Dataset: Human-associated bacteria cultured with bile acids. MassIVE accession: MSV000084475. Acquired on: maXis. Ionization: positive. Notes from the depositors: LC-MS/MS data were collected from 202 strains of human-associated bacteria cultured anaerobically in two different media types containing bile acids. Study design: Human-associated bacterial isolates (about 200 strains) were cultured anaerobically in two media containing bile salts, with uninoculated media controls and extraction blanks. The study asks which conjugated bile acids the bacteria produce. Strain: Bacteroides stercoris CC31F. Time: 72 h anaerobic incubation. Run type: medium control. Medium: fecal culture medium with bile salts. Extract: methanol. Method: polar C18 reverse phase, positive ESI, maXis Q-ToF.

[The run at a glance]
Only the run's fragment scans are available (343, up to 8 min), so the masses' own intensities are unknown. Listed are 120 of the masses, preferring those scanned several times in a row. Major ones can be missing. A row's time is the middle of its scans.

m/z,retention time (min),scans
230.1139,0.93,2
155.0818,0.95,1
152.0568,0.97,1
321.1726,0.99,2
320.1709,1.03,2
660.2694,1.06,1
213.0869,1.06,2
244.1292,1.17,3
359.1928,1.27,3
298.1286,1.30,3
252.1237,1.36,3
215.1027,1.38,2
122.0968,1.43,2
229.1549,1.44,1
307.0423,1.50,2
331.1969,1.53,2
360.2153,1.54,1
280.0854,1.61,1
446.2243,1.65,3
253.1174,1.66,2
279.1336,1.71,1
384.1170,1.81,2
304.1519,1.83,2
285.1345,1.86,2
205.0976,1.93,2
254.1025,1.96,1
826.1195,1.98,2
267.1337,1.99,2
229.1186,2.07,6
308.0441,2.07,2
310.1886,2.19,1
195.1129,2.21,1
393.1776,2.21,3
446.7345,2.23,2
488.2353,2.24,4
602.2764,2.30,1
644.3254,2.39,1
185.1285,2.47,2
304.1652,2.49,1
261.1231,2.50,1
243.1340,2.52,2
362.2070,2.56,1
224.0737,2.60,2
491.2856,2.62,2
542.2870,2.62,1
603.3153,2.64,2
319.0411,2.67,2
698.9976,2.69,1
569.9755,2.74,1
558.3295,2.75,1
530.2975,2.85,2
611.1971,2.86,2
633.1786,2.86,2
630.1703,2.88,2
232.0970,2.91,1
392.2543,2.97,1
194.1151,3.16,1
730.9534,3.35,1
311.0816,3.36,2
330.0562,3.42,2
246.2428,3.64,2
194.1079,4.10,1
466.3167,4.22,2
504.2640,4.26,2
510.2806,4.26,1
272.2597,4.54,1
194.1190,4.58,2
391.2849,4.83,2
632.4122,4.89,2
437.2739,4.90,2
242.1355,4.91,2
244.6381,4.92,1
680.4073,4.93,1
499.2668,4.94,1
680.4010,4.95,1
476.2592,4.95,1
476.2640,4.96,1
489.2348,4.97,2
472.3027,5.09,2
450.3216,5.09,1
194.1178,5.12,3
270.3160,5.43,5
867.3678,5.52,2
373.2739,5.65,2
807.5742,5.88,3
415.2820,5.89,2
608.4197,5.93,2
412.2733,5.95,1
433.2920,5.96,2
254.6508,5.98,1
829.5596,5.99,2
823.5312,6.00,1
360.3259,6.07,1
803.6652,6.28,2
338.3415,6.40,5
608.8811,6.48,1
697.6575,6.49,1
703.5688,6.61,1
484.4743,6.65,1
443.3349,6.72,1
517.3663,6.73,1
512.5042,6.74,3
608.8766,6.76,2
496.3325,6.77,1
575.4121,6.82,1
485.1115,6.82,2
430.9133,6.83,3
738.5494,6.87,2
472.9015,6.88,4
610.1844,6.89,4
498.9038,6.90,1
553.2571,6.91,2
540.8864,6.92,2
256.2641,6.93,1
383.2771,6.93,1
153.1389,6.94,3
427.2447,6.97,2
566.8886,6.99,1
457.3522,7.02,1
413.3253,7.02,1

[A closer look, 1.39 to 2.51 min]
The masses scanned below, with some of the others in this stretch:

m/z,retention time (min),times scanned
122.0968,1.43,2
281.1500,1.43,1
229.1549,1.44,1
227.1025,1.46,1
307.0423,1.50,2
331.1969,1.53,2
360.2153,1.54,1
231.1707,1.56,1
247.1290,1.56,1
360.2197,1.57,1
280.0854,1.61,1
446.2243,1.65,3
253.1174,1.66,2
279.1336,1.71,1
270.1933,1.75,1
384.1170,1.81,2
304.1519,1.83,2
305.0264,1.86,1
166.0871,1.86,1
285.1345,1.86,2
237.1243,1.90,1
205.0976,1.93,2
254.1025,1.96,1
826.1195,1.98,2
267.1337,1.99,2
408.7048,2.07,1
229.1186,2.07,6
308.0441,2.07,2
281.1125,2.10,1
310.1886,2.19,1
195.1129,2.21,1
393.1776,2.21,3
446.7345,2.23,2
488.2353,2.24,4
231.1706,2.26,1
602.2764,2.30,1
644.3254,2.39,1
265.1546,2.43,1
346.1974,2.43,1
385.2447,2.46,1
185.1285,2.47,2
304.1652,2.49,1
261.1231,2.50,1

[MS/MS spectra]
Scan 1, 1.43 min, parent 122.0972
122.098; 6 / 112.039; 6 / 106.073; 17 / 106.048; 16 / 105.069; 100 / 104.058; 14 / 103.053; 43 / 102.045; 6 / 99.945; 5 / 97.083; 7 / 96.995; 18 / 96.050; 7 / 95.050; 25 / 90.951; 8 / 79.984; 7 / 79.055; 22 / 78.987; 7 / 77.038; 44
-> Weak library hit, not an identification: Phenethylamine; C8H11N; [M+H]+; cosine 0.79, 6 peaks. Tentative formulas, best first: C8H12N+, score 0.42. Losses from the precursor: NH3 to 105.069. Small ions: 105.069 C8H9+, 79.055 C6H7+, 77.038 C6H5+.

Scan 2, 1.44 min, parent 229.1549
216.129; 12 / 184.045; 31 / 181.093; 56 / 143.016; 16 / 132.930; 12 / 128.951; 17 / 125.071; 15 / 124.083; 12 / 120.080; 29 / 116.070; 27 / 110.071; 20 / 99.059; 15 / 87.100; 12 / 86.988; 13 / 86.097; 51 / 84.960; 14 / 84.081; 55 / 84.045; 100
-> Ion C11H21N2O3+, likely [M+H]+ of C11H20N2O3; structure open.

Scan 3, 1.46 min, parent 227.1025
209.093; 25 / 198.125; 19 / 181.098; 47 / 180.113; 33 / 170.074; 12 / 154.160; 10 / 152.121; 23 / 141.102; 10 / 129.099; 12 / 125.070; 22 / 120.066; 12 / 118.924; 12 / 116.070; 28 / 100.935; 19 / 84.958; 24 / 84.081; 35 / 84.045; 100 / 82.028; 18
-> Ion C10H15N2O4+, likely [M+H]+ of C10H14N2O4; structure open.
Peak assignments:
  82.028 = C4H4NO+
  84.045 = C4H6NO+
  84.081 = C5H10N+
  116.070 = C5H10NO2+
  120.066 = C4H10NO3+
  125.070 = C6H9N2O+
  141.102 = C7H13N2O+
  209.093 = C10H13N2O3+

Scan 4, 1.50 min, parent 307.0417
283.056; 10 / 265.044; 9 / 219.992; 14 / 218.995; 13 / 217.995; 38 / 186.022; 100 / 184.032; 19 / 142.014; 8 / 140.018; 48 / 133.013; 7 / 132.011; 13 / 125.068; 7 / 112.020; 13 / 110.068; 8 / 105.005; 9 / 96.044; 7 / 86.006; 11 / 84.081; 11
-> Ion C10H15N2O5S2+, likely [M+H]+ of C10H14N2O5S2; structure open. A better scan would help confirm this.
Peak assignments:
  84.081 = C5H10N+
  86.006 = C3H4NS+
  96.044 = C5H6NO+
  132.011 = C4H6NO2S+
  142.014 = C5H4NO4+
  186.022 = C7H8NO3S+
  217.995 = C10H6N2S2+•

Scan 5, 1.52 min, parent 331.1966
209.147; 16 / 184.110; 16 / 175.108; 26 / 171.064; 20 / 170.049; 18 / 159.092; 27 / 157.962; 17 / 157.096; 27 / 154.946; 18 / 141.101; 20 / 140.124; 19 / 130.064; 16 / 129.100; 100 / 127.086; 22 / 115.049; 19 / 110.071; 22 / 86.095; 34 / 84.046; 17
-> Best ion formula, uncertain: C14H27N4O5+. A better scan would help confirm this.

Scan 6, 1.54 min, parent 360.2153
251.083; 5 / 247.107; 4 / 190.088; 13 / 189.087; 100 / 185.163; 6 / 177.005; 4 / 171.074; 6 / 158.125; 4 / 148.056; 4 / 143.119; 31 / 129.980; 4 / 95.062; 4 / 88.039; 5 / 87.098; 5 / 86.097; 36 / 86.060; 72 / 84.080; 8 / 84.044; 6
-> Ion C16H30N3O6+, likely [M+H]+ of C16H29N3O6; structure open. A better scan would help confirm this.
Peak assignments:
  84.044 = C4H6NO+
  84.080 = C5H10N+
  86.060 = C4H8NO+
  86.097 = C5H12N+
  88.039 = C3H6NO2+
  189.087 = C7H13N2O4+
  247.107 = C13H15N2O3+
Possible structures for C16H29N3O6 [M+H]+ (probability):
  Leu-Val-Glu, CC(C)CC(N)C(=O)NC(C(=O)NC(CCC(=O)O)C(=O)O)C(C)C (0.29)
  Ile-Val-Glu, CCC(C)C(N)C(=O)NC(C(=O)NC(CCC(=O)O)C(=O)O)C(C)C (0.11)
  Val-Ile-Glu, CCC(C)C(NC(=O)C(N)C(C)C)C(=O)NC(CCC(=O)O)C(=O)O (0.07)
  Val-Leu-Glu, CC(C)CC(NC(=O)C(N)C(C)C)C(=O)NC(CCC(=O)O)C(=O)O (0.03)
  none of these (0.50)

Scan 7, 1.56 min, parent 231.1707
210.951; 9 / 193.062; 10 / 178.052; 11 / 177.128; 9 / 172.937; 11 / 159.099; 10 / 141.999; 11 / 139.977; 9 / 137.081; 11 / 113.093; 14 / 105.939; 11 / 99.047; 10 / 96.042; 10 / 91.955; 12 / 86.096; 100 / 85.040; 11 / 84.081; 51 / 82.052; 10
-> Best ion formula, uncertain: C11H23N2O3+.
Peak assignments:
  84.081 = C5H10N+
  85.040 = C3H5N2O+
  86.096 = C5H12N+

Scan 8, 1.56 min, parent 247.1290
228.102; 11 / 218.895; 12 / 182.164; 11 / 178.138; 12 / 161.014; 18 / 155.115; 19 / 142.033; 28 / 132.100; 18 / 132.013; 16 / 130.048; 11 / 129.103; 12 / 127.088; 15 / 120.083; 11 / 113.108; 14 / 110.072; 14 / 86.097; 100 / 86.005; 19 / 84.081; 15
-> The ion is C10H19N2O5+. A better scan would help confirm this.

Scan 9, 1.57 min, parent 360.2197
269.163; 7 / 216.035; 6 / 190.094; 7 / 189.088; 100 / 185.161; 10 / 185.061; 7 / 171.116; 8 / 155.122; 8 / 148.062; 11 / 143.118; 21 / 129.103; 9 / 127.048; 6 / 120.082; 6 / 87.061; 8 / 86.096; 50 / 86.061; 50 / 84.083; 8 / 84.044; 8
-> Small ions: 143.118 C7H15N2O+, 129.103 C6H13N2O+, 120.082 C8H10N+, 86.096 C5H12N+, 86.061 C4H8NO+, 84.044 C4H6NO+. Possible markers: 86.096 (leucine or isoleucine immonium).

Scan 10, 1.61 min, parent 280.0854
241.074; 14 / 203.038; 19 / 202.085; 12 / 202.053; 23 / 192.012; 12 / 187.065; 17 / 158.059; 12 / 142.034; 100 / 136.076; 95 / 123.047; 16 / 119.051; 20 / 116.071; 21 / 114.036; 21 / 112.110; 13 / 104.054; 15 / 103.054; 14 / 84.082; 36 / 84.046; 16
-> Ion C10H18NO6S+, likely [M+H]+ of C10H17NO6S; structure open. A better scan would help confirm this.
Peak assignments:
  103.054 = C8H7+
  104.054 = C4H10NS+
  114.036 = C5H8NS+
  116.071 = C5H10NO2+
  123.047 = C4H11O2S+
  136.076 = C8H10NO+
  142.034 = C2H8NO6+
  192.012 = C9H6NO2S+
  202.053 = C8H12NO3S+
  203.038 = C8H11O4S+
  241.074 = C8H17O6S+
Possible structures for C10H17NO6S [M+H]+ (probability):
  COC(=O)CCC(NC(CS)C(=O)O)C(=O)OC (in silico) (0.19)
  O=C(O)CCCC(NC(CCS)C(=O)O)C(=O)O (0.03)
  none of these (0.78)

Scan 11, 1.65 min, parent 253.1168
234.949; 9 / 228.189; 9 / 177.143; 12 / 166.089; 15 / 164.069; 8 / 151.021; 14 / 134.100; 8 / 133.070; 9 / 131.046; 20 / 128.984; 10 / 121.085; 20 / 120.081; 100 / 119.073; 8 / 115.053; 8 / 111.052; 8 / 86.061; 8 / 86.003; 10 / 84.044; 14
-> Tentatively Ser-phe, NC(CO)C(=O)NC(Cc1ccccc1)C(=O)O or a related isomer (C12H16N2O4, [M+H]+). A better scan would help confirm this.
Peak assignments:
  84.044 = C4H6NO+
  86.061 = C4H8NO+
  120.081 = C8H10N+
Possible structures for C12H16N2O4 [M+H]+ (probability):
  Ser-phe, NC(CO)C(=O)NC(Cc1ccccc1)C(=O)O (0.13)
  none of these (0.87)

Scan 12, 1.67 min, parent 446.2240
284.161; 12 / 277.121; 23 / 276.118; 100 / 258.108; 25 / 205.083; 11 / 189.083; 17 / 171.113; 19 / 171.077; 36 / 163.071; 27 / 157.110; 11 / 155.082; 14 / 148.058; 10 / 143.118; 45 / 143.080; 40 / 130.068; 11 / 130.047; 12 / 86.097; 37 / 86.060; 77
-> Ion C18H32N5O8+, likely [M+H]+ of C18H31N5O8; structure open.
Peak assignments:
  86.060 = C4H8NO+
  86.097 = C5H12N+
  143.118 = C7H15N2O+
  155.082 = C7H11N2O2+
  163.071 = C5H11N2O4+
  171.077 = C7H11N2O3+
  171.113 = C8H15N2O2+
  205.083 = C7H13N2O5+
  258.108 = C10H16N3O5+
  276.118 = C10H18N3O6+
  284.161 = C13H22N3O4+

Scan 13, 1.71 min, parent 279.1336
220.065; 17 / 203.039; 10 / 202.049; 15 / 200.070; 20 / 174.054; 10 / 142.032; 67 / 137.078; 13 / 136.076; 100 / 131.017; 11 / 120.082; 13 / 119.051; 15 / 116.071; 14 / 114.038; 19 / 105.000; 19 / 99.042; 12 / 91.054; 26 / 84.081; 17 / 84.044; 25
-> Best ion formula, uncertain: C14H19N2O4+.
Peak assignments:
  84.044 = C4H6NO+
  84.081 = C5H10N+
  91.054 = C7H7+
  116.071 = C5H10NO2+
  120.082 = C8H10N+
  136.076 = C8H10NO+
  200.070 = C12H10NO2+
  202.049 = C11H8NO3+

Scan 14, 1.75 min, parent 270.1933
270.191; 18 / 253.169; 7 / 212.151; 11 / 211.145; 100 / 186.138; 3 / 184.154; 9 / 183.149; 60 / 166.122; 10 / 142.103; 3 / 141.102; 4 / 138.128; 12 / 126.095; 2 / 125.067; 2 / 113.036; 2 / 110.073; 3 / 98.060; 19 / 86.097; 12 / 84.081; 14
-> Tentatively cyclo(L-Leu-Arg), CC(C)CC1NC(=O)C(CCCNC(=N)N)NC1=O or a related isomer (C12H23N5O2, [M+H]+). Likely class: Carboxylic acids and derivatives.
Peak assignments:
  84.081 = C5H10N+
  86.097 = C5H12N+
  98.060 = C5H8NO+
  138.128 = C9H16N+
  141.102 = C7H13N2O+
  166.122 = C10H16NO+
  183.149 = C10H19N2O+
  211.145 = C11H19N2O2+
  270.191 = precursor
Possible structures for C12H23N5O2 [M+H]+ (probability):
  cyclo(L-Leu-Arg), CC(C)CC1NC(=O)C(CCCNC(=N)N)NC1=O (0.44)
  CCC(C)C1NC(=O)C(CCCNC(=N)N)NC1=O (in silico) (0.07)
  none of these (0.49)

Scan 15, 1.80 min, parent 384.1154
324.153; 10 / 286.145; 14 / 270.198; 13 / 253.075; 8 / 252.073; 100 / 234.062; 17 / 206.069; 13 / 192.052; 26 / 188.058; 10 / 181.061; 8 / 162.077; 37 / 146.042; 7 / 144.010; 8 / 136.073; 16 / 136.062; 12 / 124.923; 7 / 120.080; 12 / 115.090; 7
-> [M+H]+ of C14H17N5O8; probably S-N6-succinyladenosine, O=C(O)CC(Nc1ncnc2c1ncn2C1OC(CO)C(O)C1O)C(=O)O or a near isomer.
Peak assignments:
  120.080 = C8H10N+
  136.062 = C5H6N5+
  162.077 = C7H8N5+
  181.061 = C8H9N2O3+
  192.052 = C7H6N5O2+
  206.069 = C10H10N2O3+•
  252.073 = C9H10N5O4+
Possible structures for C14H17N5O8 [M+H]+ (probability):
  S-N6-succinyladenosine, O=C(O)CC(Nc1ncnc2c1ncn2C1OC(CO)C(O)C1O)C(=O)O (0.45)
  none of these (0.55)

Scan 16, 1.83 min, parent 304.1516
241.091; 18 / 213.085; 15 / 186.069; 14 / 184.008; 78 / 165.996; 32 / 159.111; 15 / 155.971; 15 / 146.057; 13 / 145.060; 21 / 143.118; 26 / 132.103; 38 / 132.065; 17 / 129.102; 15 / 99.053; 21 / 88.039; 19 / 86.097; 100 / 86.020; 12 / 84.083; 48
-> The ion is C12H22N3O6+. A better scan would help confirm this. Some main peaks are unassigned, so the spectrum may be mixed.

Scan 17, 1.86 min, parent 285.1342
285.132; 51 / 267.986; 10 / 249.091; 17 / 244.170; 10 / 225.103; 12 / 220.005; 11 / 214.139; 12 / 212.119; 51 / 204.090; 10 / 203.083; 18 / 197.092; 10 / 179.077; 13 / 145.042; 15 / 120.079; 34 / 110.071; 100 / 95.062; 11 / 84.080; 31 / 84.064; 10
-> Small ions: 84.080 C5H10N+. Possible markers: 84.080 (lysine or pipecolate immonium).

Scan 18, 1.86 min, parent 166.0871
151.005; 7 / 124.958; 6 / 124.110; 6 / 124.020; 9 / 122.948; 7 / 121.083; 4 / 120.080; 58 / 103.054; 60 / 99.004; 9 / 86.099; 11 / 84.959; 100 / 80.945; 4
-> The ion is C9H12NO2+. Possibly formed in the source.
Peak assignments:
  103.054 = C8H7+
  120.080 = C8H10N+

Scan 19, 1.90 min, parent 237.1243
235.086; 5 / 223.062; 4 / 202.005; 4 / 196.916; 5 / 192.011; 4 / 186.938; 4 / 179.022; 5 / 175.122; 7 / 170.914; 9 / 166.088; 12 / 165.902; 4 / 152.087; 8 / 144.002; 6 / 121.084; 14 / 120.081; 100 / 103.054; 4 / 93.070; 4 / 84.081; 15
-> Ion C12H17N2O3+, likely [M+H]+ of C12H16N2O3; structure open.
Peak assignments:
  84.081 = C5H10N+
  93.070 = C7H9+
  103.054 = C8H7+
  120.081 = C8H10N+
Possible structures for C12H16N2O3 [M+H]+ (probability):
  beta-Ala-Phe, NCCC(=O)NC(Cc1ccccc1)C(=O)O (0.08)
  Ala-phe, CC(N)C(=O)NC(Cc1ccccc1)C(=O)O (0.05)
  none of these (0.87)

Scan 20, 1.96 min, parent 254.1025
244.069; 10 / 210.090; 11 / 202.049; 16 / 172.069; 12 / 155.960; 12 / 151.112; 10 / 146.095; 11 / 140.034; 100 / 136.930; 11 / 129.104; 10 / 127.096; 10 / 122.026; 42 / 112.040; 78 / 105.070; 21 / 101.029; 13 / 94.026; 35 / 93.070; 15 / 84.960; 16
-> Ion C12H16NO5+, likely [M+H]+ of C12H15NO5; structure open.
Peak assignments:
  93.070 = C7H9+
  105.070 = C8H9+
  112.040 = C5H6NO2+
  140.034 = C6H6NO3+
  151.112 = C10H15O+
  202.049 = C11H8NO3+

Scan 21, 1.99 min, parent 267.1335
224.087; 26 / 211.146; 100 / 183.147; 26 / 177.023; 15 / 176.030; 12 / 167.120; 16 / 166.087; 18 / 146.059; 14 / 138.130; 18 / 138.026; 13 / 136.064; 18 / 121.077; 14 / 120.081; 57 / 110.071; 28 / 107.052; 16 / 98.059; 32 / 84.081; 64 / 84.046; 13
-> The ion is C13H19N2O4+. A better scan would help confirm this.

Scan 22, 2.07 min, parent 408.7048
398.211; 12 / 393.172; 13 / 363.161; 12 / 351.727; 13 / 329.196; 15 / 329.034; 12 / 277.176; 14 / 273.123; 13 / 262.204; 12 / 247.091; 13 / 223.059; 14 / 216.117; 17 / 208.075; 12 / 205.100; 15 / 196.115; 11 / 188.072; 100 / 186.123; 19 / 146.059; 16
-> Not annotated.

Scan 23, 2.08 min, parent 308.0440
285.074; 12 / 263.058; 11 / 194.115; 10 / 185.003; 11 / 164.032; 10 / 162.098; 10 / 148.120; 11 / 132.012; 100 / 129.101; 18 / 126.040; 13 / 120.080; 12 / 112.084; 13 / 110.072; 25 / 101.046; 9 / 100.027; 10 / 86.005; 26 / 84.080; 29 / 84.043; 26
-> Losses from the precursor: C6H8O6 to 132.012. Small ions: 84.080 C5H10N+. Possible markers: 84.080 (lysine or pipecolate immonium).

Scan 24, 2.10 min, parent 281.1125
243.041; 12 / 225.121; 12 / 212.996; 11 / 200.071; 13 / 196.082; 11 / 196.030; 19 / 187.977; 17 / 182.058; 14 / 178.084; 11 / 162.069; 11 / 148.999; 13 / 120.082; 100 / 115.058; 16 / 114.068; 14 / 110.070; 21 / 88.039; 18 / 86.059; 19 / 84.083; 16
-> The ion is C13H17N2O5+. A better scan would help confirm this.

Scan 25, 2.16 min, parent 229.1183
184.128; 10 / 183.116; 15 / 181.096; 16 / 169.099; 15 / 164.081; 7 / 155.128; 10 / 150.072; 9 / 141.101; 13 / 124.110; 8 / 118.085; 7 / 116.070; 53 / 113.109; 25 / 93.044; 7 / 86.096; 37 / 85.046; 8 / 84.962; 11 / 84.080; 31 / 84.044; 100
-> Ion C10H17N2O4+, likely [M+H]+ of C10H16N2O4; structure open. Likely class: Carboxylic acids and derivatives.
Peak assignments:
  84.044 = C4H6NO+
  84.080 = C5H10N+
  86.096 = C5H12N+
  116.070 = C5H10NO2+
  181.096 = C9H13N2O2+

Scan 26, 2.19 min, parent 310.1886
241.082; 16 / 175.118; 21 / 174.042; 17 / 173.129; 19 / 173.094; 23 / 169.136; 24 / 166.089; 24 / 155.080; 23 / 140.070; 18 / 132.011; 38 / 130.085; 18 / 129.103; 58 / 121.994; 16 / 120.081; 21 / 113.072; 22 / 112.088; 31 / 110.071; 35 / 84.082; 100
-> Small ions: 129.103 C6H13N2O+, 120.081 C8H10N+. Possible markers: 120.081 (phenylalanine immonium).

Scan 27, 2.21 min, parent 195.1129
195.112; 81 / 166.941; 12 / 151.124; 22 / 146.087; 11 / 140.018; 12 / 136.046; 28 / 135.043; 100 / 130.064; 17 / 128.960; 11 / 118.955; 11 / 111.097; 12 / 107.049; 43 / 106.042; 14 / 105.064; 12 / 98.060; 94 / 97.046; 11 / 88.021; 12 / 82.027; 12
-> Best ion formula, uncertain: C10H15N2O2+.
Peak assignments:
  98.060 = C5H8NO+
  106.042 = C7H6O+•
  107.049 = C7H7O+
  135.043 = C8H7O2+
  195.112 = precursor

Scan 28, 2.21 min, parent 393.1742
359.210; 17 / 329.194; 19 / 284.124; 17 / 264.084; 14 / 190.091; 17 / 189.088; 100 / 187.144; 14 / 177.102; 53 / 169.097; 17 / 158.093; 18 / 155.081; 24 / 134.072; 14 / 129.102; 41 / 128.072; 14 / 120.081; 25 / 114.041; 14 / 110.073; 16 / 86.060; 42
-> Best ion formula, uncertain: C18H25N4O6+. A better scan would help confirm this.
Peak assignments:
  86.060 = C4H8NO+
  120.081 = C8H10N+
  129.102 = C6H13N2O+
  134.072 = C7H8N3+
  155.081 = C7H11N2O2+
  158.093 = C6H12N3O2+
  169.097 = C8H13N2O2+
  177.102 = C10H13N2O+
  187.144 = C9H19N2O2+
  189.088 = C7H13N2O4+
  264.084 = C11H12N4O4+•
  284.124 = C12H18N3O5+

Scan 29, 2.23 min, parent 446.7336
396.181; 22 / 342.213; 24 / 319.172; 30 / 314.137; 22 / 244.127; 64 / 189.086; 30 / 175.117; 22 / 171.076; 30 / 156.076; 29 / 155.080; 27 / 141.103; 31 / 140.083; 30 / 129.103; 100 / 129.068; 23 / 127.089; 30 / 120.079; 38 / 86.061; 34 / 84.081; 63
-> Small ions: 171.076 C7H11N2O3+, 156.076 C6H10N3O2+, 141.103 C7H13N2O+, 129.103 C6H13N2O+, 86.061 C4H8NO+, 84.081 C5H10N+. Possible markers: 84.081 (lysine or pipecolate immonium).

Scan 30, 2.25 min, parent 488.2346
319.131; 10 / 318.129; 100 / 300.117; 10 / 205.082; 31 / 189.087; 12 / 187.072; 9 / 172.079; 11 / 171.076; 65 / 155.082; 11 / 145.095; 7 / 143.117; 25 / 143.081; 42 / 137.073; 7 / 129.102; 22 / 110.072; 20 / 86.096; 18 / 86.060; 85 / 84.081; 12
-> Ion C20H34N5O9+, likely [M+H]+ of C20H33N5O9; structure open.
Peak assignments:
  84.081 = C5H10N+
  86.060 = C4H8NO+
  86.096 = C5H12N+
  110.072 = C5H8N3+
  129.102 = C6H13N2O+
  143.117 = C7H15N2O+
  155.082 = C7H11N2O2+
  171.076 = C7H11N2O3+
  187.072 = C7H11N2O4+
  189.087 = C7H13N2O4+
  205.082 = C7H13N2O5+
  318.129 = C12H20N3O7+
Possible structures for C20H33N5O9 [M+H]+ (probability):
  CC(C)CC(NC(=O)CN)C(=O)N1CC(O)CC1C(=O)NCC(=O)NC(CCC(=O)O)C(=O)O (0.25)
  CCC(C)C(NC(=O)CN)C(=O)N1CC(O)CC1C(=O)NCC(=O)NC(CCC(=O)O)C(=O)O (in silico) (0.03)
  none of these (0.72)

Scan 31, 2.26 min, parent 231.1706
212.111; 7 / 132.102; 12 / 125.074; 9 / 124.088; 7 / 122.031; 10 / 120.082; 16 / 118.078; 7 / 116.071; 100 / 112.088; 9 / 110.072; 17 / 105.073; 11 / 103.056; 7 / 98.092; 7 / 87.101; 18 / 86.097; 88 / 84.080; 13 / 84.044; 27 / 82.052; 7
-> Ion C11H23N2O3+, likely [M+H]+ of C11H22N2O3; structure open. Likely class: Carboxylic acids and derivatives.
Peak assignments:
  84.044 = C4H6NO+
  84.080 = C5H10N+
  86.097 = C5H12N+
  116.071 = C5H10NO2+
  132.102 = C6H14NO2+

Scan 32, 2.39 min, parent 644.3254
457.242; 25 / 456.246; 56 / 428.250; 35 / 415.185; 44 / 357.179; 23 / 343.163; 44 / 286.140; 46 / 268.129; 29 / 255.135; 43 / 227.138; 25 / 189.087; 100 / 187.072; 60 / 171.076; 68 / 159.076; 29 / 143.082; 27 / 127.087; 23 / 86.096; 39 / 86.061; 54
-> Ion C27H46N7O11+, likely [M+H]+ of C27H45N7O11; structure open.
Peak assignments:
  86.061 = C4H8NO+
  86.096 = C5H12N+
  127.087 = C6H11N2O+
  143.082 = C6H11N2O2+
  159.076 = C6H11N2O3+
  171.076 = C7H11N2O3+
  187.072 = C8H7N6+
  227.138 = C11H19N2O3+
  415.185 = C19H29NO9+•

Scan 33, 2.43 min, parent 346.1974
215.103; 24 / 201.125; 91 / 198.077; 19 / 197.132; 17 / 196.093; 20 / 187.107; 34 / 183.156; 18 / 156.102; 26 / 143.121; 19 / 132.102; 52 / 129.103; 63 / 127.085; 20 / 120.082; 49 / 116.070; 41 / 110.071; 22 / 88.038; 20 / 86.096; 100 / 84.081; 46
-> Best ion formula, uncertain: C15H28N3O6+.
Peak assignments:
  84.081 = C5H10N+
  86.096 = C5H12N+
  110.071 = C5H8N3+
  116.070 = C5H10NO2+
  129.103 = C6H13N2O+
  132.102 = C6H14NO2+
  156.102 = C8H14NO2+
  187.107 = C8H15N2O3+
  196.093 = C5H14N3O5+
  198.077 = C9H12NO4+
  201.125 = C12H15N3+•
  215.103 = C9H15N2O4+
Possible structures for C15H27N3O6 [M+H]+ (probability):
  Leu-Asp-Val, CC(C)CC(N)C(=O)NC(CC(=O)O)C(=O)NC(C(=O)O)C(C)C (0.14)
  Val-Asp-Ile, CCC(C)C(NC(=O)C(CC(=O)O)NC(=O)C(N)C(C)C)C(=O)O (0.07)
  Val-Asp-Leu, CC(C)CC(NC(=O)C(CC(=O)O)NC(=O)C(N)C(C)C)C(=O)O (0.04)
  Ile-Asp-Val, CCC(C)C(N)C(=O)NC(CC(=O)O)C(=O)NC(C(=O)O)C(C)C (0.04)
  none of these (0.71)

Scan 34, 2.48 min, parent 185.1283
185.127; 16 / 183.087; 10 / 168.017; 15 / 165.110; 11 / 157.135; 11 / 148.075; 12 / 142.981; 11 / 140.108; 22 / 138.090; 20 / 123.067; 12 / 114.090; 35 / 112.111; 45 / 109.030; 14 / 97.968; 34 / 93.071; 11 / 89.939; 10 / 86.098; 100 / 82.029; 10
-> Best ion formula, uncertain: C9H17N2O2+.

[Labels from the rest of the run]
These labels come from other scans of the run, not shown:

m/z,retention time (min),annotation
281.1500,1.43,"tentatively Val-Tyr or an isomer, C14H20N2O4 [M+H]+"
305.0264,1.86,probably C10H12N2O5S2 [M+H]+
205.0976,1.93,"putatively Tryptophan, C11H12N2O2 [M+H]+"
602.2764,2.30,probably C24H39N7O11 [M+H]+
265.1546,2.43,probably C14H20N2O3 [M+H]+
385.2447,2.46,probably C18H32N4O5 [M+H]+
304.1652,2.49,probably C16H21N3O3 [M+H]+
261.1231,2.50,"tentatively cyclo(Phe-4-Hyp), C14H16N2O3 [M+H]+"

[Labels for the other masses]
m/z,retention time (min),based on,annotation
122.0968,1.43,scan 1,unknown
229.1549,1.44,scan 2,probably C11H20N2O3 [M+H]+
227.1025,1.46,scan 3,probably C10H14N2O4 [M+H]+
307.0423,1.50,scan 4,probably C10H14N2O5S2 [M+H]+
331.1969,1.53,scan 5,tentatively C14H27N4O5+
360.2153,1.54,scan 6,probably C16H29N3O6 [M+H]+
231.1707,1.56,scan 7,tentatively C11H23N2O3+
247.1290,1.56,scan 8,probably C10H19N2O5+
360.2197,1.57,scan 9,unknown
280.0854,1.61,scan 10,probably C10H17NO6S [M+H]+
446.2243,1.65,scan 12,probably C18H31N5O8 [M+H]+
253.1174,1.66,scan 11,"tentatively Ser-phe or an isomer, C12H16N2O4 [M+H]+"
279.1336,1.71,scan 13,tentatively C14H19N2O4+
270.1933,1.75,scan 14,"tentatively cyclo(L-Leu-Arg) or an isomer, C12H23N5O2 [M+H]+"
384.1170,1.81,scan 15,"likely S-N6-succinyladenosine or an isomer, C14H17N5O8 [M+H]+"
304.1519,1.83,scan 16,probably C12H22N3O6+ (the spectrum may be mixed)
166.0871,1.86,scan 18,C9H12NO2+
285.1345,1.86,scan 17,unknown
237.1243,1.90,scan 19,probably C12H16N2O3 [M+H]+
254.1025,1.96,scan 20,probably C12H15NO5 [M+H]+
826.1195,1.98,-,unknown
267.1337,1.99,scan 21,probably C13H19N2O4+
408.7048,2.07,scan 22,unknown
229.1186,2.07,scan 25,probably C10H16N2O4 [M+H]+
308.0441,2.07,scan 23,unknown
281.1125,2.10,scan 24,probably C13H17N2O5+
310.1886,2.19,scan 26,unknown
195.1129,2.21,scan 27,tentatively C10H15N2O2+
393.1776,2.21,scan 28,tentatively C18H25N4O6+
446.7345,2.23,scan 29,unknown
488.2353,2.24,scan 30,probably C20H33N5O9 [M+H]+
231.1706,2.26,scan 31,probably C11H22N2O3 [M+H]+
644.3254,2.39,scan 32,probably C27H45N7O11 [M+H]+
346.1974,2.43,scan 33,tentatively C15H28N3O6+
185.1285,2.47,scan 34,tentatively C9H17N2O2+